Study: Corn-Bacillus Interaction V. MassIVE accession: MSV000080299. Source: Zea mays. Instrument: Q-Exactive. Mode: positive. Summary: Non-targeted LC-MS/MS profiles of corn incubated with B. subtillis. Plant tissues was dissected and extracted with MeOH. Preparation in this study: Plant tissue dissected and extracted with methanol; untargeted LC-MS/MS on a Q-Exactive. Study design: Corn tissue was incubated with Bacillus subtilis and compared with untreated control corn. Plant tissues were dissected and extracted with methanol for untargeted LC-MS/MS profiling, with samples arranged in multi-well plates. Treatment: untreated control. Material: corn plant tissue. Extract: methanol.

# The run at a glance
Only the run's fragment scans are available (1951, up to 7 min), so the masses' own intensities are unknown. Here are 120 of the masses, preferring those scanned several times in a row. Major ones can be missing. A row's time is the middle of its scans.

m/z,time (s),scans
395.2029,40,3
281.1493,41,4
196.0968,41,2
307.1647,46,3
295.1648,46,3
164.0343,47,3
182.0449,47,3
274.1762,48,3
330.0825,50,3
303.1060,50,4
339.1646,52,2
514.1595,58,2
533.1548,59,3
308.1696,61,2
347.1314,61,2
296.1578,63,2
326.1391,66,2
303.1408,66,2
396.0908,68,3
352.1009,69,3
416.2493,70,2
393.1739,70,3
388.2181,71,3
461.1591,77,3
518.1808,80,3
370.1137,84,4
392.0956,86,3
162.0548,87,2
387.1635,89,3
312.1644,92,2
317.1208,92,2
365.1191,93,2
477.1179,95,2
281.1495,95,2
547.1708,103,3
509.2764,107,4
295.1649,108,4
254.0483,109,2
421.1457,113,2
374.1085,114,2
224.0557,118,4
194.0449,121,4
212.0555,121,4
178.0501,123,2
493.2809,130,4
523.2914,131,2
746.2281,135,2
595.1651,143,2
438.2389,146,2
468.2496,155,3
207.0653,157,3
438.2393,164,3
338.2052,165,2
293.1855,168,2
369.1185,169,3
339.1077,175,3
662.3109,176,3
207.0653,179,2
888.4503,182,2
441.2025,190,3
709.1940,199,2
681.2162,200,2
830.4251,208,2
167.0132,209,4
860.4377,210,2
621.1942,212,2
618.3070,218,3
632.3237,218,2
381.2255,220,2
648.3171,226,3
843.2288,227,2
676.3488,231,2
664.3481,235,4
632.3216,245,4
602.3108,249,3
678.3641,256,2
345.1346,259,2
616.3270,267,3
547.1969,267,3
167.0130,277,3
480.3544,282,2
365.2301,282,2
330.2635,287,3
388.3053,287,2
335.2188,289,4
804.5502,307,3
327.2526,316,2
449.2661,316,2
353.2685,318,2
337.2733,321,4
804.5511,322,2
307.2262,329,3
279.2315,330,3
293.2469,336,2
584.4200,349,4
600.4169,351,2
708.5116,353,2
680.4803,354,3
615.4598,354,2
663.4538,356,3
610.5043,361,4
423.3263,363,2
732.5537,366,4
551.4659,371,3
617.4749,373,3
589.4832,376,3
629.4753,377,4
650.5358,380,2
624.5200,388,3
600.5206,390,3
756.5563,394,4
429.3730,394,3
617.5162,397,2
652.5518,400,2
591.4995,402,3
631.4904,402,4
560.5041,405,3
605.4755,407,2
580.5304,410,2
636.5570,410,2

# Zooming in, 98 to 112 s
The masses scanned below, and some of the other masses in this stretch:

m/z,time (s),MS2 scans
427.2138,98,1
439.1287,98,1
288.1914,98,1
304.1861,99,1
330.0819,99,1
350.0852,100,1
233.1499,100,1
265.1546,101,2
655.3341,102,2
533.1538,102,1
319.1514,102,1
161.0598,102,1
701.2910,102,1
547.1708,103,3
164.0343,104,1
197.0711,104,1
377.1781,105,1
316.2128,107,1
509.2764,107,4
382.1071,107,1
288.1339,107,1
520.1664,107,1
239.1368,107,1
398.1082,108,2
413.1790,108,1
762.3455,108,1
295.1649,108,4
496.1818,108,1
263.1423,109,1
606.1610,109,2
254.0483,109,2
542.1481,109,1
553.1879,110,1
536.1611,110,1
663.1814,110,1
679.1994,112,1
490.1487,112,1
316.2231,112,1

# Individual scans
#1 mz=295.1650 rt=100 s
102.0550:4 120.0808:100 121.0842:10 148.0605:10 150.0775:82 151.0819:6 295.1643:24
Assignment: [M+H]+ of C15H22N2O4; probably H-Tyr-Leu-OH, CC(C)CC(NC(=O)C(N)Cc1ccc(O)cc1)C(=O)O or a near isomer. Confidence 0.75. Class: Carboxylic acids and derivatives. This scan alone may not settle the call.

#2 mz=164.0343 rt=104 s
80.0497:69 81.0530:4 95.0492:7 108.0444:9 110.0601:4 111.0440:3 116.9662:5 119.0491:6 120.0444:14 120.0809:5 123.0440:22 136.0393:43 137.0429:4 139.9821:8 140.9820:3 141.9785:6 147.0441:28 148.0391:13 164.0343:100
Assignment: Losses from the precursor: CO to 136.0393, CO2 to 120.0444. Tentative composition C8H6NO3+. This scan alone may not settle the call. Confidence 0.75.

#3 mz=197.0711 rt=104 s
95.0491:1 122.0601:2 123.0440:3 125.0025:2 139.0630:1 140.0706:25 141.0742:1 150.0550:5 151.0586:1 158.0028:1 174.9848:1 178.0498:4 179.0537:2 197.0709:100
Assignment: Tentative composition C12H9N2O+. This ion alone may not settle the call.

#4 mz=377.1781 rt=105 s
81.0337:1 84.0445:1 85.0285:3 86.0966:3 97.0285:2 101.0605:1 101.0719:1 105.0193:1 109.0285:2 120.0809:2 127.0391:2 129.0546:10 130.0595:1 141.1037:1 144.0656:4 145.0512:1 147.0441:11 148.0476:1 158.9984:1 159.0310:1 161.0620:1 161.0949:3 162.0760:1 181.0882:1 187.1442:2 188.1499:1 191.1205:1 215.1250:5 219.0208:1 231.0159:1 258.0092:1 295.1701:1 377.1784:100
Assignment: Losses from the precursor: C6H10O5 to 215.1250. Low-mass fragments fit 144.0656 C6H10NO3+, 120.0809 C8H10N+, 86.0966 C5H12N+, 85.0285 C4H5O2+, 84.0445 C4H6NO+.

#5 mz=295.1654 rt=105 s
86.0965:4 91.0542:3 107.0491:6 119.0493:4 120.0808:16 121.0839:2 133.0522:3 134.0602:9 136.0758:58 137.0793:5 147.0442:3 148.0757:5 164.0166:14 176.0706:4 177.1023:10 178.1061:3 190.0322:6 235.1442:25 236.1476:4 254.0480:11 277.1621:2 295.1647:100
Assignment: Losses from the precursor: C2H4O2 to 235.1442. Assigned ions: 235.1442 C13H19N2O2+, 136.0758 C8H10NO+, 120.0808 C8H10N+. C15H23N2O4+; most likely C15H22N2O4 as [M+H]+. No structure assigned. Confidence 0.70.
Ranked candidates for C15H22N2O4 [M+H]+: 2-(6-aminohexanoylamino)-3-(4-hydroxyphenyl)propanoic acid, NCCCCCC(=O)NC(Cc1ccc(O)cc1)C(=O)O 0.07; H-Tyr-Leu-OH, CC(C)CC(NC(=O)C(N)Cc1ccc(O)cc1)C(=O)O 0.03; other 0.90

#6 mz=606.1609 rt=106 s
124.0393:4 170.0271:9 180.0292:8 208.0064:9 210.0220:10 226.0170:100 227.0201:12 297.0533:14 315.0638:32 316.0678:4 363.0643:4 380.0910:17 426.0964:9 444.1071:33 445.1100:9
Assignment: Losses from the precursor: C6H10O5 to 444.1071. Peaks explained: 380.0910 C16H18N3O6S+, 226.0170 C9H8NO4S+, 210.0220 C9H8NO3S+, 170.0271 C7H8NO2S+. Tentative composition C23H32N3O14S+. Confidence 0.72.

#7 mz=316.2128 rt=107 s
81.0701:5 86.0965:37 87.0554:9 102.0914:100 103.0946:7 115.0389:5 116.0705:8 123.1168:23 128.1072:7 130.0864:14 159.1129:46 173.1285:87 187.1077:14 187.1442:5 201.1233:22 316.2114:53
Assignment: Tentative composition C16H30NO5+. Confidence 0.68.
Ranked candidates for C16H29NO5 [M+H]+: COC(=O)CCC(=O)OCCN1C(C)(C)CC(O)CC1(C)C 0.24; CC1(C)CC(OC(=O)CCCC(=O)O)CC(C)(C)N1CCO (in silico) 0.05; C=C(CC(=O)OC)OOCCN1C(C)(C)CC(O)CC1(C)C 0.04; other 0.67

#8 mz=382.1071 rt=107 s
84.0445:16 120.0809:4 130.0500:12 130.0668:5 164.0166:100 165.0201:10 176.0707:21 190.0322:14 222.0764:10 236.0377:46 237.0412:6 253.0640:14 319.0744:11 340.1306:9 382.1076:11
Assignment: Losses from the precursor: C5H7NO3 to 253.0640. Peaks explained: 236.0377 C11H10NO3S+, 176.0707 C10H10NO2+, 164.0166 C8H6NOS+, 84.0445 C4H6NO+. Tentative composition C16H20N3O6S+. Confidence 0.50.

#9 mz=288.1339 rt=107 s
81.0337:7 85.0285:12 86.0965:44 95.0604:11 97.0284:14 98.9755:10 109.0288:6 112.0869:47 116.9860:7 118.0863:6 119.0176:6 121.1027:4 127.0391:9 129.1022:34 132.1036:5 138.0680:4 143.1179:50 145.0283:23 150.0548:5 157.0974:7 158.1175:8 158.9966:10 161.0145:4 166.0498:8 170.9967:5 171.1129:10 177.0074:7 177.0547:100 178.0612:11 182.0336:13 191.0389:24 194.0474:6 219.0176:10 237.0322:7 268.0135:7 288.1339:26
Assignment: Assigned ions: 177.0547 C10H9O3+, 145.0283 C9H5O2+, 129.1022 C6H13N2O+, 112.0869 C5H10N3+, 97.0284 C5H5O2+, 86.0965 C5H12N+. Tentative composition C15H18N3O3+. Confidence 0.51.

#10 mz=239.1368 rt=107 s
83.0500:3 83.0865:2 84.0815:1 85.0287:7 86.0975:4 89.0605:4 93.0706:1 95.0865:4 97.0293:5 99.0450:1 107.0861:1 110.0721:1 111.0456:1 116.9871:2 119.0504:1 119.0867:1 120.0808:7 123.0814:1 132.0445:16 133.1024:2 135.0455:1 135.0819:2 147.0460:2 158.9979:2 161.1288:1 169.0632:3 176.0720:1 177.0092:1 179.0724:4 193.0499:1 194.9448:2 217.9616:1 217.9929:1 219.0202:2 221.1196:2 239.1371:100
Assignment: The ion is C10H20N2NaO3+. This ion alone may not settle the call.

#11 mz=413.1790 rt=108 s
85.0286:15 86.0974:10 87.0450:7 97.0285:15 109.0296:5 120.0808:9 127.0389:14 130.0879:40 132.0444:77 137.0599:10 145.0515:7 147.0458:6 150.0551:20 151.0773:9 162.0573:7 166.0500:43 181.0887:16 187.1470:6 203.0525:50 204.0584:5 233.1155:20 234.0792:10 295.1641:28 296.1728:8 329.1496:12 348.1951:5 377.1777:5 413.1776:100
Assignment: Losses from the precursor: C6H12O6 to 233.1155. Low-mass fragments fit 120.0808 C8H10N+, 87.0450 C4H7O2+, 86.0974 C5H12N+, 85.0286 C4H5O2+.

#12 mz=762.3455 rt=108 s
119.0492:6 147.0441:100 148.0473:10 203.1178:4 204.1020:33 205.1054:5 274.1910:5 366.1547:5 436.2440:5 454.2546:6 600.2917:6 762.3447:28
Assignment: Assigned product ions: 600.2917 C31H42N3O9+, 454.2546 C22H36N3O7+, 274.1910 C16H24N3O+, 204.1020 C12H14NO2+, 147.0441 C9H7O2+, 119.0492 C8H7O+. C37H52N3O14+; most likely C37H51N3O14 as [M+H]+. No structure assigned. Confidence 0.86.
Ranked candidates for C37H51N3O14 [M+H]+: O=C(C=Cc1ccc(OC2OC(CO)C(O)C(O)C2O)cc1)NCCCCNCCCNC(=O)C=Cc1ccc(OC2OC(CO)C(O)C(O)C2O)cc1 (in silico) 0.13; other 0.87

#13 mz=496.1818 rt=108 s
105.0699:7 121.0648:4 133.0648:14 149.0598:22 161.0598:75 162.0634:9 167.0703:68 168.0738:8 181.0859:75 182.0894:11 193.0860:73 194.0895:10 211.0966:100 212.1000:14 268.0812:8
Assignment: Assigned ions: 211.0966 C11H15O4+, 193.0860 C11H13O3+, 181.0859 C10H13O3+, 167.0703 C9H11O3+, 161.0598 C10H9O2+, 149.0598 C9H9O2+. Tentative composition C23H30NO11+. Confidence 0.81.

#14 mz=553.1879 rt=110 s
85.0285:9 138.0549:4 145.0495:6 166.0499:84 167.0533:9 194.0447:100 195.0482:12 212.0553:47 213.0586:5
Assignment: Peaks explained: 212.0553 C9H10NO5+, 194.0447 C9H8NO4+, 166.0499 C8H8NO3+, 145.0495 C6H9O4+, 138.0549 C7H8NO2+, 85.0285 C4H5O2+. [M+NH4]+ of C21H29NO15; a weak lead is DIBOA dihexose, COc1ccc2c(c1)OC(OC1OC(CO)C(O)C(OC3OC(CO)C(O)C(O)C3O)C1O)C(=O)N2O or something close to it. Confidence 0.53. Class: Benzoxazines.
Ranked candidates for C21H29NO15 [M+NH4]+: DIBOA dihexose, COc1ccc2c(c1)OC(OC1OC(CO)C(O)C(OC3OC(CO)C(O)C(O)C3O)C1O)C(=O)N2O 0.26; COc1ccc2c(c1)OC(OC1OC(CO)C(O)C(O)C1O)C(=O)N2OC1OC(CO)C(O)C(O)C1O 0.13; COc1ccc2c(c1)OC(OC1OC(COC3OC(CO)C(O)C(O)C3O)C(O)C(O)C1O)C(=O)N2O (in silico) 0.05; COc1ccc2c(c1)OC(OC1OC(CO)C(OC3OC(CO)C(O)C(O)C3O)C(O)C1O)C(=O)N2O (in silico) 0.03; DIMBOA + O-Hex-Hex, COc1ccc2c(c1)OC(OC1OC(CO)C(O)C(O)C1OC1OC(CO)C(O)C(O)C1O)C(=O)N2O (in silico) 0.03; other 0.50

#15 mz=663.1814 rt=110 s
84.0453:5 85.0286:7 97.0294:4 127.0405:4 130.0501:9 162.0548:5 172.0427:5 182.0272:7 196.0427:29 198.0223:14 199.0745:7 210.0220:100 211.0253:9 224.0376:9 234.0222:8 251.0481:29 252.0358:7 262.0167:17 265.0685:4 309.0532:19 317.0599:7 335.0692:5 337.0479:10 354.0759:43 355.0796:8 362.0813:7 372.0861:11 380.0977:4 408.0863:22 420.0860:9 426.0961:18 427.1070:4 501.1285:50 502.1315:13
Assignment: Losses from the precursor: C6H10O5 to 501.1285. Tentative composition C25H35N4O15S+. Confidence 0.81.

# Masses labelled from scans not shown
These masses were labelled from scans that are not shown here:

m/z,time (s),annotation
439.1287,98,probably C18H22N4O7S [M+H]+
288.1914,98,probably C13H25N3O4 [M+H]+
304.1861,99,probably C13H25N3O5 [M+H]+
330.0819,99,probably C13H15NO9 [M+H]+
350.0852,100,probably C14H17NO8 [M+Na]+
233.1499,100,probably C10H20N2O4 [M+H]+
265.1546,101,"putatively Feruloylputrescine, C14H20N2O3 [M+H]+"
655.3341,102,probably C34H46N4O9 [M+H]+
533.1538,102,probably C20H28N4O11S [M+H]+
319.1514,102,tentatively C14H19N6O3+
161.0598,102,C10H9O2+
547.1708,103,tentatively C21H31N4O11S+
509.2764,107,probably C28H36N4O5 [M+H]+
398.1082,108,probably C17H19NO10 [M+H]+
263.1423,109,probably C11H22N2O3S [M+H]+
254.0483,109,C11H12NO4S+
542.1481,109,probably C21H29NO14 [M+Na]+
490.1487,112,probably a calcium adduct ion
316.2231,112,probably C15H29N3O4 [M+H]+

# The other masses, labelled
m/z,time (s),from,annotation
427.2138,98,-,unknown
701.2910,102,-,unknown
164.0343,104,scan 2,tentatively C8H6NO3+
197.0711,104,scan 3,tentatively C12H9N2O+
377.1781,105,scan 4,unknown
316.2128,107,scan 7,tentatively C16H30NO5+
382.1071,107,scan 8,tentatively C16H20N3O6S+
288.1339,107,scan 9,tentatively C15H18N3O3+
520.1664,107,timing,probably [M+H]+ of the molecule that gives 542.1481 (C21H29NO14)
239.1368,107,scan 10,probably C10H20N2NaO3+
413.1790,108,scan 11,unknown
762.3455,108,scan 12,probably C37H51N3O14 [M+H]+
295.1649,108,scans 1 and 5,"likely H-Tyr-Leu-OH or an isomer, C15H22N2O4 [M+H]+"
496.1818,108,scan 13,tentatively C23H30NO11+
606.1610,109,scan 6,tentatively C23H32N3O14S+
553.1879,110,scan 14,"tentatively DIBOA dihexose or an isomer, C21H29NO15 [M+NH4]+"
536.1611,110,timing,probably [M+H]+ of the molecule that gives 553.1879 (tentatively DIBOA dihexose or an isomer)
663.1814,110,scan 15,tentatively C25H35N4O15S+
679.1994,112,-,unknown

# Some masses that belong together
- At 109 s, 2 masses probably come from one molecule, C21H29NO14: 542.1481 [M+Na]+ and 520.1664 [M+H]+.
- At 110 s, 2 masses probably come from one molecule, tentatively DIBOA dihexose or an isomer (C21H29NO15): 553.1879 [M+NH4]+ and 536.1611 [M+H]+.